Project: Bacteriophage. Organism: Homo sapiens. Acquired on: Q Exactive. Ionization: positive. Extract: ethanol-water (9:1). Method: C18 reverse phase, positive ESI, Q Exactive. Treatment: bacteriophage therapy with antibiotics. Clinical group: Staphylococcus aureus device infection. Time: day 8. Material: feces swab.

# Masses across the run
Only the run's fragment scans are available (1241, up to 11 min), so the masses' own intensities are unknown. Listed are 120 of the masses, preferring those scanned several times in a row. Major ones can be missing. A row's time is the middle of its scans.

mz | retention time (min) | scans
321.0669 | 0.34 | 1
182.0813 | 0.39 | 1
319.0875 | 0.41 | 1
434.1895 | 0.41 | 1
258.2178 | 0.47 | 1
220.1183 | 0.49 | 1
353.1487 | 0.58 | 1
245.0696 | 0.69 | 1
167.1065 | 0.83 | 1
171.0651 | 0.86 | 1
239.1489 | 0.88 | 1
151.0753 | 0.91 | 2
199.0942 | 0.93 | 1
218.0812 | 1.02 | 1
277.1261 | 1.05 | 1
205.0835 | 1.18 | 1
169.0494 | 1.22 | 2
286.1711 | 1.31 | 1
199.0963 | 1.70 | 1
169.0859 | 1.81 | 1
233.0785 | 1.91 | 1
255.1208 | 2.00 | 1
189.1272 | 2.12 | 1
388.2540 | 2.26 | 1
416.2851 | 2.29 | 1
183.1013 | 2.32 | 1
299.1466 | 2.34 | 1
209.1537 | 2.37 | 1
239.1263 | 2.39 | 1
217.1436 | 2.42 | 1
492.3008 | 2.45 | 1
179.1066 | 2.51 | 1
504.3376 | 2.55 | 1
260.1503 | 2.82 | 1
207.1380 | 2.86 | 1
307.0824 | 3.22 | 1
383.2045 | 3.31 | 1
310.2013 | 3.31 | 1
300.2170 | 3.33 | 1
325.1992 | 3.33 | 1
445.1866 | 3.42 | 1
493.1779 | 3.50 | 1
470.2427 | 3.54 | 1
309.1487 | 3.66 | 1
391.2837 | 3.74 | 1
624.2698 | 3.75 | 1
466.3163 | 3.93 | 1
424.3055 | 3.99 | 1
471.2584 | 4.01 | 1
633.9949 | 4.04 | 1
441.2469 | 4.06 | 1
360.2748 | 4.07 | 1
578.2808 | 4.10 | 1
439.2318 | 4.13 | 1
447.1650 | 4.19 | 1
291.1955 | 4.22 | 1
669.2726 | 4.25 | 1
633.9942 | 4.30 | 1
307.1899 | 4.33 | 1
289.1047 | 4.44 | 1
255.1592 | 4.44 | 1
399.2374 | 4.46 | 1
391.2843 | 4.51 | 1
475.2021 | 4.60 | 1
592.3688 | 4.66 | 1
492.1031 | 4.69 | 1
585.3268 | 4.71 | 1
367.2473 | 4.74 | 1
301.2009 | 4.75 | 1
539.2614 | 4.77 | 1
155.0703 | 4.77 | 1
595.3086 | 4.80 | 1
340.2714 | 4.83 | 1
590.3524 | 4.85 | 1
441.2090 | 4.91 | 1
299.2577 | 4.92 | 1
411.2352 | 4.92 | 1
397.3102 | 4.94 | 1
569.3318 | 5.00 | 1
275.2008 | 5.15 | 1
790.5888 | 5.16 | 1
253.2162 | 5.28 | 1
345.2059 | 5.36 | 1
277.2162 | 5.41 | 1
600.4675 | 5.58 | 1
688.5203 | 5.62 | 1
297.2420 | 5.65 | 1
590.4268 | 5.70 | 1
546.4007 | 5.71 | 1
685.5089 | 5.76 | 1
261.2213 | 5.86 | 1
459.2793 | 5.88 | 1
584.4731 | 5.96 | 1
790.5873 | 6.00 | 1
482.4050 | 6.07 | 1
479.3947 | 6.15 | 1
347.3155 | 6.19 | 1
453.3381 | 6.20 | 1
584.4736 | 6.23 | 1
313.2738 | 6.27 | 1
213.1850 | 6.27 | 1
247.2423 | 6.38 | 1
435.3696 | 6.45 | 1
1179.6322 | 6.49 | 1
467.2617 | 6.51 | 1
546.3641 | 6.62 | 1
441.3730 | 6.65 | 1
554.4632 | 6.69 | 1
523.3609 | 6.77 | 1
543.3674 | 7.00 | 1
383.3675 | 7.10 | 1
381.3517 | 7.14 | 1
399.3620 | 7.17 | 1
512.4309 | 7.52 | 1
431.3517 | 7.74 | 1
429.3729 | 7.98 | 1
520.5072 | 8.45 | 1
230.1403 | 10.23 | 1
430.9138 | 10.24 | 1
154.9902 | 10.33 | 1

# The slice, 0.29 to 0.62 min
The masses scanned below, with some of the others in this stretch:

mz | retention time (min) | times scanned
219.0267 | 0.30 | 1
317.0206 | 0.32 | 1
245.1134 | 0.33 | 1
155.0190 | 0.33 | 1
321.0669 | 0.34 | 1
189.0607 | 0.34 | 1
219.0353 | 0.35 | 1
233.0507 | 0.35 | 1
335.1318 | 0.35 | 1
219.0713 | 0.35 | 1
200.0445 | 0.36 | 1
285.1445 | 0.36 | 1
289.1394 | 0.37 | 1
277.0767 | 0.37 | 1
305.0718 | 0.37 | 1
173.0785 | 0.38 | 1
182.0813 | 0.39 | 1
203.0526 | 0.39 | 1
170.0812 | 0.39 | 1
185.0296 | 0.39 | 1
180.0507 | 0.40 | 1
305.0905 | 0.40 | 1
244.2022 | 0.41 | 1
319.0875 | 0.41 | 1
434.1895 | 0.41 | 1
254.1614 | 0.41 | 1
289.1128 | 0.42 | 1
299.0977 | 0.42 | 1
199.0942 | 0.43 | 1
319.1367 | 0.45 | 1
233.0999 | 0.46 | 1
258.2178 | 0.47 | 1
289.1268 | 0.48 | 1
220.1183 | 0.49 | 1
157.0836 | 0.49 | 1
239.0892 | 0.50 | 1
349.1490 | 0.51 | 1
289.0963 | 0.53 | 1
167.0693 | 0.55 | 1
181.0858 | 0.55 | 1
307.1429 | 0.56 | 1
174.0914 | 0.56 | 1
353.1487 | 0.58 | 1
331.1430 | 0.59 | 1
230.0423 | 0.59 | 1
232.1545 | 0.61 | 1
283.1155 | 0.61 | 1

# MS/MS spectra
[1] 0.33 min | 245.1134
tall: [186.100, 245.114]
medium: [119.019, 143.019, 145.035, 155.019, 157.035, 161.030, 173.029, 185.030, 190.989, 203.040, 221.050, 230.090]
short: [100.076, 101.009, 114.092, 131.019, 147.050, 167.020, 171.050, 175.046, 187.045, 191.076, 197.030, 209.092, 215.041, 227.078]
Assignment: Tentative composition C10H17N2O5+.

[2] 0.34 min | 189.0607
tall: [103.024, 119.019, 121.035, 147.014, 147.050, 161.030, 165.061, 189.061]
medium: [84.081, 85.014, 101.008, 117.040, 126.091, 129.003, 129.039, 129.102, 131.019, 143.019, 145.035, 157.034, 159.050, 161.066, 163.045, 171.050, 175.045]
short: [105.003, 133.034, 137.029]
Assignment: Precursor loses C2H4 to 161.030, C2H2O to 147.050, C3H6 to 147.014, C2H6O to 143.019.

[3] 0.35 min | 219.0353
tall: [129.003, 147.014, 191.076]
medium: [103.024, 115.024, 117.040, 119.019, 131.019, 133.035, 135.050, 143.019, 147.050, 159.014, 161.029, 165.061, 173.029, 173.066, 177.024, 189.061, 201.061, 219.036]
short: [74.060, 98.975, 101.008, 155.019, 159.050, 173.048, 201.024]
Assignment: Precursor loses C2H2O to 177.024, C2H4O2 to 159.014, C3H2O3 to 133.035.

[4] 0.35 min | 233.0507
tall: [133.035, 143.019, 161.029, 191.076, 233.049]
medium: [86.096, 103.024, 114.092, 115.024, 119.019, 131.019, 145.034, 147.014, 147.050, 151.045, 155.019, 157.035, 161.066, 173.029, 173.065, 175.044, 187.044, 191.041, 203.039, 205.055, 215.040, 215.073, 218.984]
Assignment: Precursor loses H2O to 215.040, C2H4O2 to 173.029, C3H2O3 to 147.050.

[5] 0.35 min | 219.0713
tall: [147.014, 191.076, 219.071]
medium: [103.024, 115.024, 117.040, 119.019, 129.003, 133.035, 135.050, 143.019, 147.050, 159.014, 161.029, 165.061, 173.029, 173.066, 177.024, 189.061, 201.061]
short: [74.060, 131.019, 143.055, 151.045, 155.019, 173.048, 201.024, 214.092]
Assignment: Precursor loses CO to 191.076, CH2O to 189.061, C3H6 to 177.024, CH2O2 to 173.066.

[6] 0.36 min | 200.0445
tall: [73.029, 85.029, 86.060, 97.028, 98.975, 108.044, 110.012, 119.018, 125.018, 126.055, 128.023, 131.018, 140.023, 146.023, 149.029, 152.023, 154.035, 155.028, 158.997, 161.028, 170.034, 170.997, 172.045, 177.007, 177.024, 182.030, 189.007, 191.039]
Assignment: Precursor loses CH2O to 170.034, C2H4O2 to 140.023. By mass alone: 126.055 C6H8NO2+, 108.044 C6H6NO+, 97.028 C5H5O2+.

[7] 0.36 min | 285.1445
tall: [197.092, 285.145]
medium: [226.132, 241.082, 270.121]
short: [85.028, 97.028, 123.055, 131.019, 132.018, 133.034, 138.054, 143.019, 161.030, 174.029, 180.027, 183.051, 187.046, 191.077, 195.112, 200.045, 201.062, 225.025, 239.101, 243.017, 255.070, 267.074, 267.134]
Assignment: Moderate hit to Palythene, CC=CNC1=C(OC)C(=NCC(=O)O)CC(O)(CO)C1; C13H20N2O5 as [M+H]+. The formula is firmer than the structure. The isomer CCC=NC1=C(OC)C(=NCC(=O)O)CC(O)(CO)C1 fits about as well.
Assigned peaks:
138.054: C7H8NO2+
197.092: C9H13N2O3+ loss of C4H8O2
226.132: C11H18N2O3+•
241.082: C10H13N2O5+ loss of C3H8
267.134: C13H19N2O4+ loss of H2O
270.121: C12H18N2O5+•
285.145: precursor

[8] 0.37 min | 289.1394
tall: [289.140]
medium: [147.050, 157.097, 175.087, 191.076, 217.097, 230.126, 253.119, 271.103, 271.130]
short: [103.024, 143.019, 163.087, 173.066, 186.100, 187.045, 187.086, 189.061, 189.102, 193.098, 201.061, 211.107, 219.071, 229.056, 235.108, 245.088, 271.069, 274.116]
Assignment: Tentative composition C12H21N2O6+.

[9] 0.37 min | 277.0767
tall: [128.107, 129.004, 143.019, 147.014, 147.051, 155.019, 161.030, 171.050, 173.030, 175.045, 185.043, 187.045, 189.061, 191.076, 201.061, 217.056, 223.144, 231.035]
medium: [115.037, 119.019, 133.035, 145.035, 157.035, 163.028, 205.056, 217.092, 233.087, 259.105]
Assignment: Precursor loses C2H6O to 231.035, C2H4O2 to 217.056, C3H2O3 to 191.076, C5H8O4 to 145.035.

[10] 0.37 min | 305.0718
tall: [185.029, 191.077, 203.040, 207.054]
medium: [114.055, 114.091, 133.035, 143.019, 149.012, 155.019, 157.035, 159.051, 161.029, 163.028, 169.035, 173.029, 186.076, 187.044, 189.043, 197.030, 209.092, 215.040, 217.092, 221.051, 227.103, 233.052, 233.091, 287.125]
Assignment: Precursor loses C5H8O4 to 173.029, C6H10O5 to 143.019.

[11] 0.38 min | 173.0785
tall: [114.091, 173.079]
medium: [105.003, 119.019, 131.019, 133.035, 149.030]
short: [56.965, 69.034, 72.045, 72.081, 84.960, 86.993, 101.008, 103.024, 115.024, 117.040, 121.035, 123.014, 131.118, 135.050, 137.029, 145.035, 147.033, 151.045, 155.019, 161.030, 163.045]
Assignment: Tentative composition C6H14NaO4+. A better scan would help confirm this.

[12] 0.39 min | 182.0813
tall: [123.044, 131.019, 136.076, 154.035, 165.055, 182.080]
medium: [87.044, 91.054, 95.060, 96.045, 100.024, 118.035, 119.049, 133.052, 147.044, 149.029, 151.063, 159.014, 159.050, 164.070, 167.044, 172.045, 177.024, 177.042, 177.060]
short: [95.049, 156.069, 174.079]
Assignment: [M+H]+ of C9H11NO3, probably Tyrosine, NC(Cc1ccc(O)cc1)C(=O)O. Likely class: Carboxylic acids and derivatives.
Ranked candidates for C9H11NO3 [M+H]+:
Tyrosine, NC(Cc1ccc(O)cc1)C(=O)O (0.79)
not listed (0.21)
Assigned peaks:
87.044: C4H7O2+ loss of C5H5NO
91.054: C7H7+ benzyl/tropylium
95.049: C6H7O+ (piece *c1ccc(O)cc1)
96.045: C5H6NO+ loss of C4H6O2
119.049: C8H7O+ loss of CH5NO2
123.044: C7H7O2+ loss of C2H5NO
133.052: C8H7NO+•
136.076: C8H10NO+ tyrosine immonium
147.044: C9H7O2+ loss of H2O + NH3
164.070: C9H10NO2+ loss of H2O
165.055: C9H9O3+ loss of NH3
182.080: precursor

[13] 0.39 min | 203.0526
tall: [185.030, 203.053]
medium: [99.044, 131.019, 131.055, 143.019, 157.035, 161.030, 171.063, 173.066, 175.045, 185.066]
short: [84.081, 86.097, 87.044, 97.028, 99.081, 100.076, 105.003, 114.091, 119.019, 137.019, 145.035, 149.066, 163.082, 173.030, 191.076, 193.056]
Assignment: By mass alone: 87.044 C4H7O2+.

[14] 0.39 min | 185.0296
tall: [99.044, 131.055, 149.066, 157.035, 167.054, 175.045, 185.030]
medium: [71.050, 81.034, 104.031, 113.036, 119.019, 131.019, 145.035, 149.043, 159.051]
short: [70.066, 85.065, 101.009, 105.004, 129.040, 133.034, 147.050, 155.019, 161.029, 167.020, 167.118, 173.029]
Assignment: Precursor loses CO to 157.035.

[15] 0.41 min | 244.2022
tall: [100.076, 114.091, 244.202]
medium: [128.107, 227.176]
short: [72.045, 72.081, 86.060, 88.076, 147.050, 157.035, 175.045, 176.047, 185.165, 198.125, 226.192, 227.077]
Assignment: The ion is C12H26N3O2+.
Assigned peaks:
100.076: C5H10NO+
114.091: C6H12NO+
128.107: C7H14NO+
227.176: C12H23N2O2+ loss of NH3
244.202: precursor

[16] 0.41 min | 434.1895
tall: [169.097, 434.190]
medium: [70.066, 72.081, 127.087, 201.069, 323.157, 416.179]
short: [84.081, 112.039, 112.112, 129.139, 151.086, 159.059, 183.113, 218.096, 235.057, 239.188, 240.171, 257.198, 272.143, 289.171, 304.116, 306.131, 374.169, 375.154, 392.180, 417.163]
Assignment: Ion C17H32N5O4S2+, likely [M+H]+ of C17H31N5O4S2; structure open.
Assigned peaks:
70.066: C4H8N+
72.081: C4H10N+
84.081: C5H10N+
112.039: C5H6NO2+
112.112: C7H14N+
127.087: C6H11N2O+
129.139: C7H17N2+
151.086: C8H11N2O+
159.059: C6H11N2OS+
169.097: C8H13N2O2+
183.113: C9H15N2O2+
240.171: C12H22N3O2+
257.198: C12H25N4O2+
272.143: C12H22N3O2S+
304.116: C12H22N3O2S2+
306.131: C12H24N3O2S2+
323.157: C12H27N4O2S2+
374.169: C15H28N5O2S2+ loss of C2H4O2
416.179: C17H30N5O3S2+ loss of H2O
417.163: C17H29N4O4S2+ loss of NH3
434.190: precursor

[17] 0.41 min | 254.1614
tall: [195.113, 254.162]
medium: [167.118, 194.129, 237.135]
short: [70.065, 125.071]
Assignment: [M+H]+ of C11H19N5O2; a weak lead is Verpacamide A, NC(N)=NCCCC1NC(=O)C2CCCN2C1=O or something close to it.
Assigned peaks:
167.118: C9H15N2O+ loss of C2H5N3O
194.129: C10H16N3O+ loss of CH4N2O
195.113: C10H15N2O2+ loss of CH5N3
237.135: C11H17N4O2+ loss of NH3
254.162: precursor

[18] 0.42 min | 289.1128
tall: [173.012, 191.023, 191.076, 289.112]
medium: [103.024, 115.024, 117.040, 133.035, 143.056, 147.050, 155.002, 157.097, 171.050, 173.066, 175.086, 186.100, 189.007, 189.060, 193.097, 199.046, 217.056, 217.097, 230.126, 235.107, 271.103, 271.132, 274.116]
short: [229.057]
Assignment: Precursor loses H2O to 271.103. By mass alone: 157.097 C7H13N2O2+.

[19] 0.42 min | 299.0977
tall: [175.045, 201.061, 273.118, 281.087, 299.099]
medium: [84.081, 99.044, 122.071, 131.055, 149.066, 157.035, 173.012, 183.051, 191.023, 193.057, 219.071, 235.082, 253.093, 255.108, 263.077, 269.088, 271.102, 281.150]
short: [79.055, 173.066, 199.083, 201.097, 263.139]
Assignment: Precursor loses H2O to 281.087, CH2O to 269.088, CO2 to 255.108, CH2O2 to 253.093. By mass alone: 122.071 C6H8N3+, 99.044 C5H7O2+, 84.081 C5H10N+, 79.055 C6H7+. Possible markers: 84.081 (lysine or pipecolate immonium).

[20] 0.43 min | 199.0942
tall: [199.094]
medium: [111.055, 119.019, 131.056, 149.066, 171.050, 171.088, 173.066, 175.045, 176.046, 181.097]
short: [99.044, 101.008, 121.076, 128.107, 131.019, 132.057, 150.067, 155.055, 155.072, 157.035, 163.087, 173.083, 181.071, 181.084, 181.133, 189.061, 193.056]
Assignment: Tentative composition C8H16NaO4+. This ion alone may not settle the call.

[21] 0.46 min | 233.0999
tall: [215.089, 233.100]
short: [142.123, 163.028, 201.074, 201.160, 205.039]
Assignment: Tentative composition C8H18NaO6+. A better scan would help confirm this.
Assigned peaks:
215.089: C8H16NaO5+ loss of H2O
233.100: precursor

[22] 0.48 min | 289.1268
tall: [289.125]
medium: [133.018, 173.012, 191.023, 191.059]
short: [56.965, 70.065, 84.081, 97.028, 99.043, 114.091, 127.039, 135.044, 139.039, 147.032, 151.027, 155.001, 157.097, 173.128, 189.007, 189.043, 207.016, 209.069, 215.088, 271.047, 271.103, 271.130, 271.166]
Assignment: By mass alone: 173.128 C8H17N2O2+, 139.039 C7H7O3+, 84.081 C5H10N+, 70.065 C4H8N+.

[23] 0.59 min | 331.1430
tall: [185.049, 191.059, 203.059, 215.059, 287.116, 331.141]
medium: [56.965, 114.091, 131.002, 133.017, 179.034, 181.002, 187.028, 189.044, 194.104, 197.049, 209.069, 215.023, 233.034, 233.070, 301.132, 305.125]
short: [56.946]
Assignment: Precursor loses CH2O to 301.132. By mass alone: 114.091 C6H12NO+.

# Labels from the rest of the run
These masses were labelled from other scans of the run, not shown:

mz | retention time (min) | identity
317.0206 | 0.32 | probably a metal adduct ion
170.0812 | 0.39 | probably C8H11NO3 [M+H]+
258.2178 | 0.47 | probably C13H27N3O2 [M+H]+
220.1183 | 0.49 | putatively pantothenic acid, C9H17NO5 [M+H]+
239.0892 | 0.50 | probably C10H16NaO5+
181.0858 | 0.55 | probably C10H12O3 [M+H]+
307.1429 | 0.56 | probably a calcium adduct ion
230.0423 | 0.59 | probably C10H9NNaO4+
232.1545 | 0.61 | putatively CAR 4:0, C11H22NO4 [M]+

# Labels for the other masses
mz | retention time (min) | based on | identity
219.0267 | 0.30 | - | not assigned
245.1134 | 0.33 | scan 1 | tentatively C10H17N2O5+
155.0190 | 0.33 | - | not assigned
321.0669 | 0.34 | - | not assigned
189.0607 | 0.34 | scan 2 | not assigned
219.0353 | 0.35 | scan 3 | not assigned
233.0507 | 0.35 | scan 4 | not assigned
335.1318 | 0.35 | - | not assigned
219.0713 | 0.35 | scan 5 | not assigned
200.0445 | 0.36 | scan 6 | not assigned
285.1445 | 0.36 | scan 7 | tentatively Palythene or an isomer, C13H20N2O5 [M+H]+
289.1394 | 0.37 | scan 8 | tentatively C12H21N2O6+
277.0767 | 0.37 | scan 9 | not assigned
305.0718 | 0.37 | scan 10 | not assigned
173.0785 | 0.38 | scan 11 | tentatively C6H14NaO4+
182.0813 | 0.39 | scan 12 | likely Tyrosine, C9H11NO3 [M+H]+
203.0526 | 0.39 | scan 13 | not assigned
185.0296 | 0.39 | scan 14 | not assigned
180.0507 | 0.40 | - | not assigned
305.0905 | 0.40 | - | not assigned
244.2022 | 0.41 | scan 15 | C12H26N3O2+
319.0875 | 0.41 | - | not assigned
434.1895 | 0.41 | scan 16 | probably C17H31N5O4S2 [M+H]+
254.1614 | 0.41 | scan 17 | tentatively Verpacamide A or an isomer, C11H19N5O2 [M+H]+
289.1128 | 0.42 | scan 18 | not assigned
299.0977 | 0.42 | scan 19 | not assigned
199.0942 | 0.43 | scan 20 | tentatively C8H16NaO4+
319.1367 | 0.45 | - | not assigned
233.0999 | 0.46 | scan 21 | tentatively C8H18NaO6+
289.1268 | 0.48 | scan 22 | not assigned
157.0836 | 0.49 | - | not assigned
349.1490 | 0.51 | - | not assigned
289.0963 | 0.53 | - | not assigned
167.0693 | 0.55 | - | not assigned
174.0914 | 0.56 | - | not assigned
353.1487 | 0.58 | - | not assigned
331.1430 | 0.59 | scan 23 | not assigned
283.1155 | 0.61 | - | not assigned